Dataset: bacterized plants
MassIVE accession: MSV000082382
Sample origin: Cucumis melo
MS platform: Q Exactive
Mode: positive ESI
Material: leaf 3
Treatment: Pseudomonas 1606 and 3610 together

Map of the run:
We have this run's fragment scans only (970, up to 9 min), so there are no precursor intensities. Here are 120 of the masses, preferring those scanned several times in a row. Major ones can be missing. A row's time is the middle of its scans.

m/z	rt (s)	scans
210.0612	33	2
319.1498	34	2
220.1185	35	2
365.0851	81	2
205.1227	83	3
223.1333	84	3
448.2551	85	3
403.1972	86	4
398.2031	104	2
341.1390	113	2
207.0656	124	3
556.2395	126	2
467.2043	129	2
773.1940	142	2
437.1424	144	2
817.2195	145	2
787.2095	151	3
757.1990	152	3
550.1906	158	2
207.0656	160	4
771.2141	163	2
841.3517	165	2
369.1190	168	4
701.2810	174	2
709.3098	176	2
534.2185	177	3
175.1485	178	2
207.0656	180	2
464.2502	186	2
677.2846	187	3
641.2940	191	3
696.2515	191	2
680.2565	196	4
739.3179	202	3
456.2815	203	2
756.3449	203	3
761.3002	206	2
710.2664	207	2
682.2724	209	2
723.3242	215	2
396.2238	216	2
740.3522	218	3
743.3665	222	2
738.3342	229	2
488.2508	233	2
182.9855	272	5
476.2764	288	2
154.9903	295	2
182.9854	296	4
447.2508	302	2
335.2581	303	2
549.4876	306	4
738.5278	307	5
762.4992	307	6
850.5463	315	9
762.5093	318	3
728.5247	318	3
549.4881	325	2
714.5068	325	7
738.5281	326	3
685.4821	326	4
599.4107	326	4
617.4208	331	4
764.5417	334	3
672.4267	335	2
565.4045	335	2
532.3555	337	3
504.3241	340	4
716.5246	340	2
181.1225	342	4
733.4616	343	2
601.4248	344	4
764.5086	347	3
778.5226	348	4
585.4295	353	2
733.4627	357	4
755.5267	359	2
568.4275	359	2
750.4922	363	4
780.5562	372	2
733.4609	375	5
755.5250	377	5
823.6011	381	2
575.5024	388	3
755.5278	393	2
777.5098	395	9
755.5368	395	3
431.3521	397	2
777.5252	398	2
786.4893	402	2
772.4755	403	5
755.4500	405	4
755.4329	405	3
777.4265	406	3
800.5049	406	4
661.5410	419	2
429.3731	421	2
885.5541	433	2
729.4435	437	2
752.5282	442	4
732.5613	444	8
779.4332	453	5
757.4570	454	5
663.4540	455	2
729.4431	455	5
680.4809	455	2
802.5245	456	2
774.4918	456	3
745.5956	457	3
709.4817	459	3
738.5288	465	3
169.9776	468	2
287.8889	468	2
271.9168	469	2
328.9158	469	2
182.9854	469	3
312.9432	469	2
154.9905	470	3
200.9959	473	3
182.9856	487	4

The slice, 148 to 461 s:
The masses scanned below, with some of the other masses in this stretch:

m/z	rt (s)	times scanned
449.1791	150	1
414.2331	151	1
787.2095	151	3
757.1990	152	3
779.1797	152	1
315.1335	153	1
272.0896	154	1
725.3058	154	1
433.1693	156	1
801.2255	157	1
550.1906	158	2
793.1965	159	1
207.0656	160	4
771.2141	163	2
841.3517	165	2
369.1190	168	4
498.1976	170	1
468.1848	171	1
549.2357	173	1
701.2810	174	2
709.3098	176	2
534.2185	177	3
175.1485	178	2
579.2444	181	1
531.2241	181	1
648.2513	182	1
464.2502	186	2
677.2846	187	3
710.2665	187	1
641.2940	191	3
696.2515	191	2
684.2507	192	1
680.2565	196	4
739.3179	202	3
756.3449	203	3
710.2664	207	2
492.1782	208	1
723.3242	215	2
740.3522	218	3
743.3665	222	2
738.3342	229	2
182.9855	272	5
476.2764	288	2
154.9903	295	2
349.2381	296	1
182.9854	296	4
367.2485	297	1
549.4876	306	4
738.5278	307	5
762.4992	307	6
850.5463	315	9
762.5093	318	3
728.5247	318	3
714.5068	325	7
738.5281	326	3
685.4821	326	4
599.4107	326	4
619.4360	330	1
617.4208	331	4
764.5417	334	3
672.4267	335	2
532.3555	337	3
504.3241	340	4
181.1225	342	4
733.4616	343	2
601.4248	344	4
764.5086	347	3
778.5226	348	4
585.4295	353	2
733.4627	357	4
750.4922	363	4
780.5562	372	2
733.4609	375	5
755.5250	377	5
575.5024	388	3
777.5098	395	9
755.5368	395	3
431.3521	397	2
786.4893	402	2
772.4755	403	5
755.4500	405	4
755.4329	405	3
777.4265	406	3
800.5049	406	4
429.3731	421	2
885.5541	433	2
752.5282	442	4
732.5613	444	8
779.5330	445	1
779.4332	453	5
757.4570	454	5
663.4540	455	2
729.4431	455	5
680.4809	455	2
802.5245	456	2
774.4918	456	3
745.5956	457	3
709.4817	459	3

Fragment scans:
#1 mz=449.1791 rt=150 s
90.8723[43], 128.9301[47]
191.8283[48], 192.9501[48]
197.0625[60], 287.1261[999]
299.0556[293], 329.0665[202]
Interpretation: Precursor loses C6H10O5 to 287.1261. Formula: undetermined. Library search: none.

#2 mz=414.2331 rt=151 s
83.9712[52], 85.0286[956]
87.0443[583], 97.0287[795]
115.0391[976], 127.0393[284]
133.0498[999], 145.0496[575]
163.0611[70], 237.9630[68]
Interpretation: Tentatively hexyl 6-O-pentopyranosylhexopyranoside, CCCCCCOC1OC(COC2OCC(O)C(O)C2O)C(O)C(O)C1O or a related isomer (C17H32O10, [M+NH4]+). (p = 0.53). Class: Fatty Acyls.
Peak assignments:
m/z 85.0286 C4H5O2+
m/z 87.0443 C4H7O2+
m/z 97.0287 C5H5O2+
m/z 115.0391 C5H7O3+
m/z 127.0393 C6H7O3+
m/z 133.0498 C5H9O4+
m/z 145.0496 C6H9O4+
m/z 163.0611 C6H11O5+
Candidates for C17H32O10 [M+NH4]+, with the chance of each:
hexyl 6-O-pentopyranosylhexopyranoside, CCCCCCOC1OC(COC2OCC(O)C(O)C2O)C(O)C(O)C1O 0.42
1-Hexanol arabinosylglucoside, CCCCCCOC1OC(COC2OC(CO)C(O)C2O)C(O)C(O)C1O 0.09
not listed 0.49

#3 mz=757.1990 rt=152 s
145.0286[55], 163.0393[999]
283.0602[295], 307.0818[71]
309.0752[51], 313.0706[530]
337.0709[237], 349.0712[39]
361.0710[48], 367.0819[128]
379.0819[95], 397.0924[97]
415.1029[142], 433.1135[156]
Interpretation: Tentatively O=C(C=Cc1ccc(O)c(O)c1)OCC1OC(OC2C(c3c(O)cc4oc(-c5ccc(O)cc5)cc(=O)c4c3O)OC(CO)C(O)C2O)C(O)C(O)C1O or a related isomer (C36H36O18, [M+H]+). (p = 0.53). Class: Flavonoids.
Peak assignments:
m/z 145.0286 C9H5O2+
m/z 163.0393 C9H7O3+
m/z 283.0602 C16H11O5+
m/z 307.0818 C15H15O7+
m/z 309.0752 C18H13O5+
m/z 313.0706 C17H13O6+
m/z 337.0709 C19H13O6+
m/z 361.0710 C21H13O6+
m/z 367.0819 C20H15O7+
m/z 379.0819 C21H15O7+
m/z 397.0924 C21H17O8+
m/z 415.1029 C21H19O9+
m/z 433.1135 C21H21O10+
Candidates for C36H36O18 [M+H]+, with the chance of each:
O=C(C=Cc1ccc(O)c(O)c1)OCC1OC(OC2C(c3c(O)cc4oc(-c5ccc(O)cc5)cc(=O)c4c3O)OC(CO)C(O)C2O)C(O)C(O)C1O 0.23
Isovitexin 7-O-(6'''-caffeoyl)-glucopyranoside, O=C(C=Cc1ccc(O)c(O)c1)OCC1OC(Oc2cc3oc(-c4ccc(O)cc4)cc(=O)c3c(O)c2C2OC(CO)C(O)C(O)C2O)C(O)C(O)C1O 0.08
not listed 0.69

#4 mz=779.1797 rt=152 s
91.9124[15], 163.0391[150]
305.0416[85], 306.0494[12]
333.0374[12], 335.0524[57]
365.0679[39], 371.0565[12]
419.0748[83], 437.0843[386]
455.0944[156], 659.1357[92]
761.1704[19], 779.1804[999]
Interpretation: Elutes with scan 3, and the two masses fit one molecule, C36H36O18, as [M+H]+ there and [M+Na]+ here. From this scan alone: Tentatively Isovitexin 7-O-(6'''-caffeoyl)-glucopyranoside, O=C(C=Cc1ccc(O)c(O)c1)OCC1OC(Oc2cc3oc(-c4ccc(O)cc4)cc(=O)c3c(O)c2C2OC(CO)C(O)C(O)C2O)C(O)C(O)C1O or a related isomer (C36H36O18, [M+Na]+). (p = 0.53). Class: Flavonoids.
Peak assignments:
m/z 163.0391 C9H7O3+
m/z 305.0416 C16H10NaO5+
m/z 335.0524 C17H12NaO6+
m/z 419.0748 C21H16NaO8+
m/z 437.0843 C21H18NaO9+
m/z 455.0944 C21H20NaO10+
m/z 659.1357 C32H28NaO14+
m/z 761.1704 C36H34NaO17+
m/z 779.1804 C36H36NaO18+ (precursor)
Candidates for C36H36O18 [M+Na]+, with the chance of each:
Isovitexin 7-O-(6'''-caffeoyl)-glucopyranoside, O=C(C=Cc1ccc(O)c(O)c1)OCC1OC(Oc2cc3oc(-c4ccc(O)cc4)cc(=O)c3c(O)c2C2OC(CO)C(O)C(O)C2O)C(O)C(O)C1O 0.13
O=C(C=Cc1ccc(O)c(O)c1)OCC1OC(OC2C(c3c(O)cc4oc(-c5ccc(O)cc5)cc(=O)c4c3O)OC(CO)C(O)C2O)C(O)C(O)C1O 0.06
not listed 0.81

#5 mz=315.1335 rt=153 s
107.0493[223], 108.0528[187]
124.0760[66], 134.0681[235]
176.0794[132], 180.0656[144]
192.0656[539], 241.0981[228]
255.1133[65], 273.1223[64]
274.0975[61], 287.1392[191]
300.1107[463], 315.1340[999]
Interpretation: Best ion formula, uncertain: C17H19N2O4+. (p = 0.64).
Peak assignments:
m/z 107.0493 C7H7O+
m/z 124.0760 C7H10NO+
m/z 180.0656 C9H10NO3+
m/z 192.0656 C10H10NO3+
m/z 241.0981 C14H13N2O2+
m/z 255.1133 C15H15N2O2+
m/z 287.1392 C16H19N2O3+
m/z 300.1107 C16H16N2O4+•
m/z 315.1340 C17H19N2O4+ (precursor)

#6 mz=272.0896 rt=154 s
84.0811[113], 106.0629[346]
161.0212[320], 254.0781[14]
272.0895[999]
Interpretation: C13H15NNaO4+; most likely C13H15NO4 as [M+Na]+. No structure assigned. (p = 0.78).
Peak assignments:
m/z 84.0811 C5H10N+
m/z 106.0629 C5H9NNa+
m/z 161.0212 C7H6NaO3+
m/z 254.0781 C13H13NNaO3+
m/z 272.0895 C13H15NNaO4+ (precursor)
Candidates for C13H15NO4 [M+Na]+, with the chance of each:
1-(3-hydroxybenzoyl)piperidine-2-carboxylic acid, O=C(O)C1CCCCN1C(=O)c1cccc(O)c1 0.17
not listed 0.83

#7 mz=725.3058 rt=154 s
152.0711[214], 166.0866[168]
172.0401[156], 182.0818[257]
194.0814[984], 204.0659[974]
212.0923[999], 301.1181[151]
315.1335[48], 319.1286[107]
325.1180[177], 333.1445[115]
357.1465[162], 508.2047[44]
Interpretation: By mass alone: 152.0711 C8H10NO2+. Formula candidates: C39H46N2NaO10+ 0.09. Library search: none.

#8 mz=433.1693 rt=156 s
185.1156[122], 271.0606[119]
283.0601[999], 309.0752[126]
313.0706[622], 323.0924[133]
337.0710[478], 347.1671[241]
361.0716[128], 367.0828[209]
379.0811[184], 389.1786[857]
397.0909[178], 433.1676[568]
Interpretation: Best ion formula, uncertain: C17H30NaO11+.

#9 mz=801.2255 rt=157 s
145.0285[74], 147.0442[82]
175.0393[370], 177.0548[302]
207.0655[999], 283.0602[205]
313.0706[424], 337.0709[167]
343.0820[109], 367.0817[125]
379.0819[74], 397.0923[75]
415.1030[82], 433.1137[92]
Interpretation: Tentatively 6'''-O-Sinapoylsaponarin, COc1cc(C=CC(=O)OCC2OC(Oc3cc4oc(-c5ccc(O)cc5)cc(=O)c4c(O)c3C3OC(CO)C(O)C(O)C3O)C(O)C(O)C2O)cc(OC)c1O or a related isomer (C38H40O19, [M+H]+). (p = 0.52). Class: Flavonoids.
Peak assignments:
m/z 145.0285 C9H5O2+
m/z 147.0442 C9H7O2+
m/z 175.0393 C10H7O3+
m/z 177.0548 C10H9O3+
m/z 207.0655 C11H11O4+
m/z 283.0602 C16H11O5+
m/z 313.0706 C17H13O6+
m/z 337.0709 C19H13O6+
m/z 343.0820 C18H15O7+
m/z 367.0817 C20H15O7+
m/z 379.0819 C21H15O7+
m/z 397.0923 C21H17O8+
m/z 415.1030 C21H19O9+
m/z 433.1137 C21H21O10+
Candidates for C38H40O19 [M+H]+, with the chance of each:
6'''-O-Sinapoylsaponarin, COc1cc(C=CC(=O)OCC2OC(Oc3cc4oc(-c5ccc(O)cc5)cc(=O)c4c(O)c3C3OC(CO)C(O)C(O)C3O)C(O)C(O)C2O)cc(OC)c1O 0.15
2''-O-(6-sinapoylglucosyl)isovitexin, COc1cc(C=CC(=O)OCC2OC(OC3C(c4c(O)cc5oc(-c6ccc(O)cc6)cc(=O)c5c4O)OC(CO)C(O)C3O)C(O)C(O)C2O)cc(OC)c1O 0.09
not listed 0.76

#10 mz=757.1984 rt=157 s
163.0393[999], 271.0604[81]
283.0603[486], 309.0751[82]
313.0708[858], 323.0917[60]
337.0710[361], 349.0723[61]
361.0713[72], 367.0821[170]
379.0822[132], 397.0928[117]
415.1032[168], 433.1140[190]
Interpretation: Tentatively O=C(C=Cc1ccc(O)c(O)c1)OCC1OC(OC2C(c3c(O)cc4oc(-c5ccc(O)cc5)cc(=O)c4c3O)OC(CO)C(O)C2O)C(O)C(O)C1O or a related isomer (C36H36O18, [M+H]+). (p = 0.53). Class: Flavonoids.
Peak assignments:
m/z 163.0393 C9H7O3+
m/z 271.0604 C15H11O5+
m/z 283.0603 C16H11O5+
m/z 309.0751 C18H13O5+
m/z 313.0708 C17H13O6+
m/z 323.0917 C19H15O5+
m/z 337.0710 C19H13O6+
m/z 349.0723 C20H13O6+
m/z 361.0713 C21H13O6+
m/z 367.0821 C20H15O7+
m/z 379.0822 C21H15O7+
m/z 397.0928 C21H17O8+
m/z 415.1032 C21H19O9+
m/z 433.1140 C21H21O10+
Candidates for C36H36O18 [M+H]+, with the chance of each:
O=C(C=Cc1ccc(O)c(O)c1)OCC1OC(OC2C(c3c(O)cc4oc(-c5ccc(O)cc5)cc(=O)c4c3O)OC(CO)C(O)C2O)C(O)C(O)C1O 0.23
Isovitexin 7-O-(6'''-caffeoyl)-glucopyranoside, O=C(C=Cc1ccc(O)c(O)c1)OCC1OC(Oc2cc3oc(-c4ccc(O)cc4)cc(=O)c3c(O)c2C2OC(CO)C(O)C(O)C2O)C(O)C(O)C1O 0.08
not listed 0.69

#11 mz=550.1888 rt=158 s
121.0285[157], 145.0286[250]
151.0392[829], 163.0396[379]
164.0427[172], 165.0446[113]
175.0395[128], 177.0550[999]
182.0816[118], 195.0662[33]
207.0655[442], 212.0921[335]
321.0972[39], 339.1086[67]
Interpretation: Formula candidates: C21H32N3O14+ 0.29. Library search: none.

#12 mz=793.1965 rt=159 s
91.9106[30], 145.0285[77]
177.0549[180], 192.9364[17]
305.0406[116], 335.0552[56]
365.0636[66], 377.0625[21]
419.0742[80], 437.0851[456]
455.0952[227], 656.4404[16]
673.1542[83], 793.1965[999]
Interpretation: C37H38NaO18+; most likely C37H38O18 as [M+Na]+. No structure assigned. (p = 0.99). Class: Flavonoids.
Peak assignments:
m/z 145.0285 C9H5O2+
m/z 177.0549 C10H9O3+
m/z 335.0552 C19H11O6+
m/z 365.0636 C18H14NaO7+
m/z 377.0625 C19H14NaO7+
m/z 419.0742 C21H16NaO8+
m/z 437.0851 C21H18NaO9+
m/z 455.0952 C21H20NaO10+
m/z 793.1965 C37H38NaO18+ (precursor)
Candidates for C37H38O18 [M+Na]+, with the chance of each:
2''-O-(6-feruloylglucosyl)isovitexin, COc1cc(C=CC(=O)OCC2OC(OC3C(c4c(O)cc5oc(-c6ccc(O)cc6)cc(=O)c5c4O)OC(CO)C(O)C3O)C(O)C(O)C2O)ccc1O 0.27
6'''-Feruloylsaponarin, COc1cc(C=CC(=O)OCC2OC(Oc3cc4oc(-c5ccc(O)cc5)cc(=O)c4c(O)c3C3OC(CO)C(O)C(O)C3O)C(O)C(O)C2O)ccc1O 0.12
not listed 0.61

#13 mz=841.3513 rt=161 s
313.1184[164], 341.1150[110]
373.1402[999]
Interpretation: Best ion formula, uncertain: C41H53N4O15+. (p = 0.83). Class: Tetrapyrroles and derivatives. This scan alone may not settle the call.
Peak assignments:
m/z 313.1184 C17H17N2O4+
m/z 341.1150 C18H17N2O5+
m/z 373.1402 C19H21N2O6+

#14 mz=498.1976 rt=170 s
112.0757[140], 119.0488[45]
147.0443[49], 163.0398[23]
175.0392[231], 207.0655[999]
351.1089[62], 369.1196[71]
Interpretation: Ion formula C23H32NO11+; adduct and structure open. (p = 1.00). Class: Cinnamic acids and derivatives.
Peak assignments:
m/z 112.0757 C6H10NO+
m/z 119.0488 C8H7O+
m/z 147.0443 C9H7O2+
m/z 175.0392 C10H7O3+
m/z 207.0655 C11H11O4+
m/z 351.1089 C17H19O8+
m/z 369.1196 C17H21O9+

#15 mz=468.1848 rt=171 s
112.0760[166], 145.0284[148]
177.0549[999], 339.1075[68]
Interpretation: C22H30NO10+; most likely C22H29NO10 as [M+H]+. No structure assigned. (p = 0.91). Class: Cinnamic acids and derivatives.
Peak assignments:
m/z 112.0760 C6H10NO+
m/z 145.0284 C9H5O2+
m/z 177.0549 C10H9O3+
m/z 339.1075 C16H19O8+

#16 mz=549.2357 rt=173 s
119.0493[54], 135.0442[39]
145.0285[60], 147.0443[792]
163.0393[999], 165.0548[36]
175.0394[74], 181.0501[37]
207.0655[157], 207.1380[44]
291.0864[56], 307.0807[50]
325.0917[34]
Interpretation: C28H37O11+; most likely C28H36O11 as [M+H]+. No structure assigned. (p = 0.93).
Peak assignments:
m/z 119.0493 C8H7O+
m/z 145.0285 C9H5O2+
m/z 147.0443 C9H7O2+
m/z 163.0393 C9H7O3+
m/z 175.0394 C10H7O3+
m/z 207.0655 C11H11O4+
m/z 207.1380 C13H19O2+
m/z 291.0864 C15H15O6+
m/z 307.0807 C15H15O7+
Candidates for C28H36O11 [M+H]+, with the chance of each:
CC1=CC(=O)CC(C)(C)C1(O)C=CC(C)OC1OC(COC(=O)C=Cc2ccc(O)c(O)c2)C(O)C(O)C1O 0.30
CC(=O)C=CC1=C(C)C(O)C(OC2OC(COC(=O)C=Cc3ccc(O)c(O)c3)C(O)C(O)C2O)CC1(C)C 0.27
not listed 0.43

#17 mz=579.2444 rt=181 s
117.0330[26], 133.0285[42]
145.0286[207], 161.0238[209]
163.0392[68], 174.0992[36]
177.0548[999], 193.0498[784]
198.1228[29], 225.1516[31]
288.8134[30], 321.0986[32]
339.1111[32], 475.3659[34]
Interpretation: Ion formula C29H39O12+; adduct and structure open. (p = 0.96).
Peak assignments:
m/z 133.0285 C8H5O2+
m/z 145.0286 C9H5O2+
m/z 161.0238 C9H5O3+
m/z 163.0392 C9H7O3+
m/z 177.0548 C10H9O3+
m/z 193.0498 C10H9O4+

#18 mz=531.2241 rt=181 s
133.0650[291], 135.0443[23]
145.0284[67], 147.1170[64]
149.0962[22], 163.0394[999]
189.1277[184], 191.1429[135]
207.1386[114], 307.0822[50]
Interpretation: Ion formula C28H35O10+; adduct and structure open. (p = 0.95).
Peak assignments:
m/z 133.0650 C9H9O+
m/z 145.0284 C9H5O2+
m/z 147.1170 C11H15+
m/z 163.0394 C9H7O3+
m/z 189.1277 C13H17O+
m/z 191.1429 C13H19O+
m/z 207.1386 C13H19O2+
m/z 307.0822 C15H15O7+

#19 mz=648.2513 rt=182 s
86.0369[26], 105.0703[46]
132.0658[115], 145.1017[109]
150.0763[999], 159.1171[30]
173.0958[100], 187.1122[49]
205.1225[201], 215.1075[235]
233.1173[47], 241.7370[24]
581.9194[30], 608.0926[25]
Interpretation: Formula only (level 4): ion C28H42NO16+; adduct uncertain.
Peak assignments:
m/z 105.0703 C8H9+
m/z 145.1017 C11H13+
m/z 150.0763 C5H12NO4+
m/z 173.0958 C12H13O+
m/z 187.1122 C13H15O+
m/z 205.1225 C13H17O2+
m/z 215.1075 C14H15O2+
m/z 233.1173 C14H17O3+

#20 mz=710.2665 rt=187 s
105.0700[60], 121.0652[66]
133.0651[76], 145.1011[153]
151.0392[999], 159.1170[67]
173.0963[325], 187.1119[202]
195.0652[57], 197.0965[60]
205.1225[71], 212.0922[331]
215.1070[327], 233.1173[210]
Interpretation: Best ion formula, uncertain: C33H44NO16+. (p = 0.75).
Peak assignments:
m/z 105.0700 C8H9+
m/z 121.0652 C8H9O+
m/z 133.0651 C9H9O+
m/z 145.1011 C11H13+
m/z 151.0392 C8H7O3+
m/z 159.1170 C12H15+
m/z 173.0963 C12H13O+
m/z 187.1119 C13H15O+
m/z 195.0652 C10H11O4+
m/z 197.0965 C14H13O+
m/z 205.1225 C13H17O2+
m/z 212.0922 C10H14NO4+
m/z 215.1070 C14H15O2+
m/z 233.1173 C14H17O3+

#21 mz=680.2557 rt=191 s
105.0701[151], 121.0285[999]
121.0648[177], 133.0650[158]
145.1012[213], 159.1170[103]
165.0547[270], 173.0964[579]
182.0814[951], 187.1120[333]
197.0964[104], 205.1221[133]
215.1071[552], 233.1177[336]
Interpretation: Formula candidates: C32H42NO15+ 0.76. The first would be C32H38O15 as [M+NH4]+. Assuming C32H42NO15+: fragment formulas: 233.1177 C14H17O3+, 215.1071 C14H15O2+, 205.1221 C13H17O2+, 197.0964 C14H13O+, 187.1120 C13H15O+, 182.0814 C9H12NO3+, 173.0964 C12H13O+, 165.0547 C9H9O3+, 159.1170 C12H15+, 145.1012 C11H13+, 133.0650 C9H9O+, 121.0648 C8H9O+, 121.0285 C7H5O2+, 105.0701 C8H9+. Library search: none.

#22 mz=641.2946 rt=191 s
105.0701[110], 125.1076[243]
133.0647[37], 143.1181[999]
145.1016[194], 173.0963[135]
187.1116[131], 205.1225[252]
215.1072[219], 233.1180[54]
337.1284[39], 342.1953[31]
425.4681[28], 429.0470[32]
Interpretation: By mass alone: 145.1016 C11H13+, 143.1181 C7H15N2O+, 125.1076 C7H13N2+, 105.0701 C8H9+. Formula candidates: C30H45N2O13+ 0.09. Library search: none.

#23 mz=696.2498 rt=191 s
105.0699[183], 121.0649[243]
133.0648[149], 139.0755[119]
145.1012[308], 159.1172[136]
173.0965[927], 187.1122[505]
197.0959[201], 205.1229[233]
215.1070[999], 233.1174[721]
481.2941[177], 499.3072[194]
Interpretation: Formula candidates: C32H42NO16+ 0.67. The first would be C32H38O16 as [M+NH4]+. Assuming C32H42NO16+: fragment formulas: 233.1174 C14H17O3+, 215.1070 C14H15O2+, 205.1229 C13H17O2+, 197.0959 C14H13O+, 187.1122 C13H15O+, 173.0965 C12H13O+, 159.1172 C12H15+, 145.1012 C11H13+, 139.0755 C8H11O2+, 133.0648 C9H9O+, 121.0649 C8H9O+, 105.0699 C8H9+. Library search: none.

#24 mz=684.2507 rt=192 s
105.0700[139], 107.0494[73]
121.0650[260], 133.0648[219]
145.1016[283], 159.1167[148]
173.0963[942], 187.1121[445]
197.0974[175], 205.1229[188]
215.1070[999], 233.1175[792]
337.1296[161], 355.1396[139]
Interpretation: Best ion formula, uncertain: C31H42NO16+. (p = 0.66).
Peak assignments:
m/z 105.0700 C8H9+
m/z 107.0494 C7H7O+
m/z 121.0650 C8H9O+
m/z 133.0648 C9H9O+
m/z 145.1016 C11H13+
m/z 159.1167 C12H15+
m/z 173.0963 C12H13O+
m/z 187.1121 C13H15O+
m/z 197.0974 C14H13O+
m/z 205.1229 C13H17O2+
m/z 215.1070 C14H15O2+
m/z 233.1175 C14H17O3+
m/z 337.1296 C17H21O7+
m/z 355.1396 C17H23O8+

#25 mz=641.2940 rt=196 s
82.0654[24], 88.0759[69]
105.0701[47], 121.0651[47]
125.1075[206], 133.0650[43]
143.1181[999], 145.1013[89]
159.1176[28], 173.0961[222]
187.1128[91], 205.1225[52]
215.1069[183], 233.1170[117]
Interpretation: By mass alone: 145.1013 C11H13+, 143.1181 C7H15N2O+, 125.1075 C7H13N2+, 88.0759 C4H10NO+. Formula candidates: C30H45N2O13+ 0.11. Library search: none.

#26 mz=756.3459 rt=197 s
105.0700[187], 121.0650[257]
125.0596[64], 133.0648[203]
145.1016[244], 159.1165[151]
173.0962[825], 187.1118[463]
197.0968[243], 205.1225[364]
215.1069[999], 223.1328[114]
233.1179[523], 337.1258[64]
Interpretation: Best ion formula, uncertain: C36H54NO16+. (p = 0.57).
Peak assignments:
m/z 105.0700 C8H9+
m/z 121.0650 C8H9O+
m/z 125.0596 C7H9O2+
m/z 133.0648 C9H9O+
m/z 145.1016 C11H13+
m/z 159.1165 C12H15+
m/z 173.0962 C12H13O+
m/z 187.1118 C13H15O+
m/z 197.0968 C14H13O+
m/z 205.1225 C13H17O2+
m/z 215.1069 C14H15O2+
m/z 223.1328 C13H19O3+
m/z 233.1179 C14H17O3+

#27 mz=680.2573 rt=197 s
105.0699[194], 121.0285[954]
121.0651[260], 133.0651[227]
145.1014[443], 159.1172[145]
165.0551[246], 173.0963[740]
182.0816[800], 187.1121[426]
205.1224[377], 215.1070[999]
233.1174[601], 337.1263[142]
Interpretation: By mass alone: 159.1172 C12H15+, 145.1014 C11H13+, 121.0651 C8H9O+, 105.0699 C8H9+. Formula candidates: C32H42NO15+ 0.38. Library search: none.

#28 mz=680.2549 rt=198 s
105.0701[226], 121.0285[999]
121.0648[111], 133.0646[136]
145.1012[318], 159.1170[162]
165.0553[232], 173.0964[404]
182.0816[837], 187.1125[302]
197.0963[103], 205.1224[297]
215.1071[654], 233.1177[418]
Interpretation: By mass alone: 159.1170 C12H15+, 145.1012 C11H13+, 121.0648 C8H9O+, 105.0701 C8H9+. Formula candidates: C32H42NO15+ 0.48. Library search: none.

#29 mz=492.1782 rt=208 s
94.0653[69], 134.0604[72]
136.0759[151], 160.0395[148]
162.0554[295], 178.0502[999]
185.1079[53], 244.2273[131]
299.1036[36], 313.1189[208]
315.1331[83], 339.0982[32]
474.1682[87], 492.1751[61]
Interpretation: Ion formula C26H26N3O7+; adduct and structure open. (p = 0.98).
Peak assignments:
m/z 94.0653 C6H8N+
m/z 134.0604 C8H8NO+
m/z 136.0759 C8H10NO+
m/z 160.0395 C9H6NO2+
m/z 162.0554 C9H8NO2+
m/z 178.0502 C9H8NO3+
m/z 185.1079 C12H13N2+
m/z 313.1189 C17H17N2O4+
m/z 315.1331 C17H19N2O4+
m/z 474.1682 C26H24N3O6+
m/z 492.1751 C26H26N3O7+ (precursor)

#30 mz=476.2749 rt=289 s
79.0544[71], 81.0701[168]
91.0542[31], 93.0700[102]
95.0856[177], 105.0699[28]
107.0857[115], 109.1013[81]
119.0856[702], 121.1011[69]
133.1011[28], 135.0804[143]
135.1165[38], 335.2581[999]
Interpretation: Ion formula C23H43NO7P+; adduct and structure open. (p = 1.00). Class: Glycerophospholipids.
Peak assignments:
m/z 79.0544 C6H7+
m/z 81.0701 C6H9+
m/z 93.0700 C7H9+
m/z 95.0856 C7H11+
m/z 107.0857 C8H11+
m/z 109.1013 C8H13+
m/z 119.0856 C9H11+
m/z 121.1011 C9H13+
m/z 135.0804 C9H11O+
m/z 335.2581 C21H35O3+

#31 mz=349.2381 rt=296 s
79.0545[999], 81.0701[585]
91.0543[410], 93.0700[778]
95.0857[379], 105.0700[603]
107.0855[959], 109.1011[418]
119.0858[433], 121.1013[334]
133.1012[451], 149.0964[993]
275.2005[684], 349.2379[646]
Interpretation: Ion formula C21H33O4+; adduct and structure open. (p = 1.00).
Peak assignments:
m/z 79.0545 C6H7+
m/z 81.0701 C6H9+
m/z 91.0543 C7H7+
m/z 93.0700 C7H9+
m/z 95.0857 C7H11+
m/z 105.0700 C8H9+
m/z 107.0855 C8H11+
m/z 109.1011 C8H13+
m/z 119.0858 C9H11+
m/z 121.1013 C9H13+
m/z 133.1012 C10H13+
m/z 149.0964 C10H13O+
m/z 275.2005 C18H27O2+
m/z 349.2379 C21H33O4+ (precursor)

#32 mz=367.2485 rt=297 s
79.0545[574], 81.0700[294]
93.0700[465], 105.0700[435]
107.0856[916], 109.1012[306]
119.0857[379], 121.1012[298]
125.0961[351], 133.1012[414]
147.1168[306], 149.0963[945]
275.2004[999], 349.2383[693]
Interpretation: Tentatively the lipid MG 18:4;O (C21H34O5, [M+H]+). (p = 0.71).
Peak assignments:
m/z 79.0545 C6H7+
m/z 81.0700 C6H9+
m/z 93.0700 C7H9+
m/z 105.0700 C8H9+
m/z 107.0856 C8H11+
m/z 109.1012 C8H13+
m/z 119.0857 C9H11+
m/z 121.1012 C9H13+
m/z 125.0961 C8H13O+
m/z 133.1012 C10H13+
m/z 147.1168 C11H15+
m/z 149.0963 C10H13O+
m/z 275.2004 C18H27O2+
m/z 349.2383 C21H33O4+

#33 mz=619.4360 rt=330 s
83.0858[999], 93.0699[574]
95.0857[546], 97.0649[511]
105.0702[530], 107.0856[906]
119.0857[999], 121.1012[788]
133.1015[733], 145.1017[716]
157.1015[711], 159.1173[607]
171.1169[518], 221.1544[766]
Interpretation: Ion formula C40H59O5+; adduct and structure open. This ion alone may not settle the call. (p = 0.98).
Peak assignments:
m/z 83.0858 C6H11+
m/z 93.0699 C7H9+
m/z 95.0857 C7H11+
m/z 97.0649 C6H9O+
m/z 105.0702 C8H9+
m/z 107.0856 C8H11+
m/z 119.0857 C9H11+
m/z 121.1012 C9H13+
m/z 133.1015 C10H13+
m/z 145.1017 C11H13+
m/z 157.1015 C12H13+
m/z 159.1173 C12H15+
m/z 171.1169 C13H15+
m/z 221.1544 C14H21O2+

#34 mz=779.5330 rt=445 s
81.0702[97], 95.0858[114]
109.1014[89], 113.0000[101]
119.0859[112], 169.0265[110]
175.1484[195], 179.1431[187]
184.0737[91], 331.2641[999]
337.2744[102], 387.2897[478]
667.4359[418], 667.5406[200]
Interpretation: By mass alone: 119.0859 C9H11+, 109.1014 C8H13+, 95.0858 C7H11+, 81.0702 C6H9+. Formula: undetermined. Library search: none.

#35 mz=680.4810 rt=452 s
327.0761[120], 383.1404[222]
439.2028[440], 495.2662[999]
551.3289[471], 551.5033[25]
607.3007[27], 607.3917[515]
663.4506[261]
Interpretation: Tentatively Tris(2,4-di-tert-butylphenyl)phosphate, CC(C)(C)c1ccc(OP(=O)(Oc2ccc(C(C)(C)C)cc2C(C)(C)C)Oc2ccc(C(C)(C)C)cc2C(C)(C)C)c(C(C)(C)C)c1 (C42H63O4P, [M+NH4]+). (p = 0.67). Class: Organic phosphoric acids and derivatives.
Peak assignments:
m/z 383.1404 C22H24O4P+
m/z 439.2028 C26H32O4P+
m/z 495.2662 C30H40O4P+
m/z 551.3289 C34H48O4P+
m/z 607.3917 C38H56O4P+
Candidates for C42H63O4P [M+NH4]+, with the chance of each:
Tris(2,4-di-tert-butylphenyl)phosphate, CC(C)(C)c1ccc(OP(=O)(Oc2ccc(C(C)(C)C)cc2C(C)(C)C)Oc2ccc(C(C)(C)C)cc2C(C)(C)C)c(C(C)(C)C)c1 0.67
not listed 0.33

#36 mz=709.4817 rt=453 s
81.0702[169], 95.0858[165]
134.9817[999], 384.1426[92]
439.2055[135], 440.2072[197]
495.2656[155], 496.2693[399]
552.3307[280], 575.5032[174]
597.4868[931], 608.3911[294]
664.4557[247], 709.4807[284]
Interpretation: C38H71NaO8P+; most likely C38H71O8P as [M+Na]+. No structure assigned.

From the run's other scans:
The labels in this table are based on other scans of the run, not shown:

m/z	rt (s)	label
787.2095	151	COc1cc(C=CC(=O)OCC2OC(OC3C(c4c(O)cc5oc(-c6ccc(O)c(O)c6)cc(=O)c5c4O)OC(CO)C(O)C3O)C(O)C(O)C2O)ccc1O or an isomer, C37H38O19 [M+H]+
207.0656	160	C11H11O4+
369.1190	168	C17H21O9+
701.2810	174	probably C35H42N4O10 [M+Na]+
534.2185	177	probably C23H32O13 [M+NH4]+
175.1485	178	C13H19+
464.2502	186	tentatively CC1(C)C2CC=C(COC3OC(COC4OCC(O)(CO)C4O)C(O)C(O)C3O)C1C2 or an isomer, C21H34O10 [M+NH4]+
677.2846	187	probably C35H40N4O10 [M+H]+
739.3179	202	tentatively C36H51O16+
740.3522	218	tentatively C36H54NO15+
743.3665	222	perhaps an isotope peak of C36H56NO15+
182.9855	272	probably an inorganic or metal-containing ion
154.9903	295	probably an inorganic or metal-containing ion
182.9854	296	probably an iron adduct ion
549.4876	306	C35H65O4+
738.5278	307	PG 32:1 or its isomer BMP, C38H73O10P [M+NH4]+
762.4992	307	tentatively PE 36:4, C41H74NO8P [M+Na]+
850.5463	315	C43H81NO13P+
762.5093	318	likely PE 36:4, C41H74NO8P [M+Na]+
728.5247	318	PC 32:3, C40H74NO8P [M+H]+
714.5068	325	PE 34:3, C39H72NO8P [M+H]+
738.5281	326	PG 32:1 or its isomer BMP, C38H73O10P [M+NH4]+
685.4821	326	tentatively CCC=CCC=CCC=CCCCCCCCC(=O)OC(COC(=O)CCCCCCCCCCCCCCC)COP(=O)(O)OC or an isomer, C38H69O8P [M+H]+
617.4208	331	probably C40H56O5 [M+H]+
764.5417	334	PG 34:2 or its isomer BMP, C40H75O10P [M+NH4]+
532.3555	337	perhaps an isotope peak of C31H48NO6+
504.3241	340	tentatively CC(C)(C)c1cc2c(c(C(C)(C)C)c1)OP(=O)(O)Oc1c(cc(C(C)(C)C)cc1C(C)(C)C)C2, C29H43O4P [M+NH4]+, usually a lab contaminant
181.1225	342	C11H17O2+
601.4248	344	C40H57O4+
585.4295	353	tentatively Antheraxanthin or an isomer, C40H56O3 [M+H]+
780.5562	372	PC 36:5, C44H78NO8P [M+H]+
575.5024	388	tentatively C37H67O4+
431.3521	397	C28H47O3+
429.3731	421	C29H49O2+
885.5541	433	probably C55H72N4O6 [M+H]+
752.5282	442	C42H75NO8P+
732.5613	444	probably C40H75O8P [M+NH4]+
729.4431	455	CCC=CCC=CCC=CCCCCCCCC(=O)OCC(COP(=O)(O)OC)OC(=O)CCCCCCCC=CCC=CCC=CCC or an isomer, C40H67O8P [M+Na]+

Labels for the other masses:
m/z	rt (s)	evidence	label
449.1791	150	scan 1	unlabelled
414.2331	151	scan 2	tentatively hexyl 6-O-pentopyranosylhexopyranoside or an isomer, C17H32O10 [M+NH4]+
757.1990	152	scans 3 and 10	tentatively O=C(C=Cc1ccc(O)c(O)c1)OCC1OC(OC2C(c3c(O)cc4oc(-c5ccc(O)cc5)cc(=O)c4c3O)OC(CO)C(O)C2O)C(O)C(O)C1O or an isomer, C36H36O18 [M+H]+
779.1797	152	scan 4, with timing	tentatively Isovitexin 7-O-(6'''-caffeoyl)-glucopyranoside or an isomer, C36H36O18 [M+Na]+, though it may just be [M+Na]+ of the molecule that gives 757.1990 (C36H36O18)
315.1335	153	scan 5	tentatively C17H19N2O4+
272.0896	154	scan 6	probably C13H15NO4 [M+Na]+
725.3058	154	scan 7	unlabelled
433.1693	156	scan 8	tentatively C17H30NaO11+
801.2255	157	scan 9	tentatively 6'''-O-Sinapoylsaponarin or an isomer, C38H40O19 [M+H]+
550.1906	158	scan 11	unlabelled
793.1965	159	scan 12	probably C37H38O18 [M+Na]+
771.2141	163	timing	probably [M+H]+ of the molecule that gives 793.1965 (C37H38O18)
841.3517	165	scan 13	tentatively C41H53N4O15+
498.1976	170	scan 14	C23H32NO11+
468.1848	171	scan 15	probably C22H29NO10 [M+H]+
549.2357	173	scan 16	probably C28H36O11 [M+H]+
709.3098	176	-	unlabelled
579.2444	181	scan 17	C29H39O12+
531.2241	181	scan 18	C28H35O10+
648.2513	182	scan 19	C28H42NO16+
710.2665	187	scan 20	tentatively C33H44NO16+
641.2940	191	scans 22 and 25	unlabelled
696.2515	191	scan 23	unlabelled
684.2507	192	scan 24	tentatively C31H42NO16+
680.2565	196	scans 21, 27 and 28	unlabelled
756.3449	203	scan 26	tentatively C36H54NO16+
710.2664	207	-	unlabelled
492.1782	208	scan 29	C26H26N3O7+
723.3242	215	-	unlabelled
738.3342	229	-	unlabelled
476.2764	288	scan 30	C23H43NO7P+
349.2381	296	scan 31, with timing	probably [M+H-H2O]+ of the molecule that gives 367.2485 (tentatively MG 18:4;O)
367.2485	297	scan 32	tentatively MG 18:4;O, C21H34O5 [M+H]+
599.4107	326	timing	probably [M+H-H2O]+ of the molecule that gives 617.4208 (C40H56O5)
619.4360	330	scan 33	probably C40H59O5+
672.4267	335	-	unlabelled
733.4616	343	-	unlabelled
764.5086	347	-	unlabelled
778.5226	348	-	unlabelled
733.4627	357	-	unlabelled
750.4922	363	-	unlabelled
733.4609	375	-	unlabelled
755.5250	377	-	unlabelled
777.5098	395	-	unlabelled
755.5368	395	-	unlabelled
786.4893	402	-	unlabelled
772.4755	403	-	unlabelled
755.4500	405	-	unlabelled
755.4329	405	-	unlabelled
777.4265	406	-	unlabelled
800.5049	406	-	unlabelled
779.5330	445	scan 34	unlabelled
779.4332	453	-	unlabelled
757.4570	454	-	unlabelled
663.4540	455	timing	probably [M+H]+ of the molecule that gives 680.4809 (tentatively Tris(2,4-di-tert-butylphenyl)phosphate), usually a lab contaminant
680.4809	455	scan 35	tentatively Tris(2,4-di-tert-butylphenyl)phosphate, C42H63O4P [M+NH4]+, usually a lab contaminant
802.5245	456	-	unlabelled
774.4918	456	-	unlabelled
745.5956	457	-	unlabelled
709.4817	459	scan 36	probably C38H71O8P [M+Na]+

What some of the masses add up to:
- At 159 s, 2 masses probably come from one molecule, C37H38O18: 793.1965 [M+Na]+ and 771.2141 [M+H]+.
- At 297 s, 2 masses probably come from one molecule, tentatively MG 18:4;O (C21H34O5): 367.2485 [M+H]+ and 349.2381 [M+H-H2O]+.
- At 331 s, 2 masses probably come from one molecule, C40H56O5: 617.4208 [M+H]+ and 599.4107 [M+H-H2O]+.
- At 455 s, 2 masses probably come from one molecule, tentatively Tris(2,4-di-tert-butylphenyl)phosphate (C42H63O4P), usually a lab contaminant: 680.4809 [M+NH4]+ and 663.4540 [M+H]+.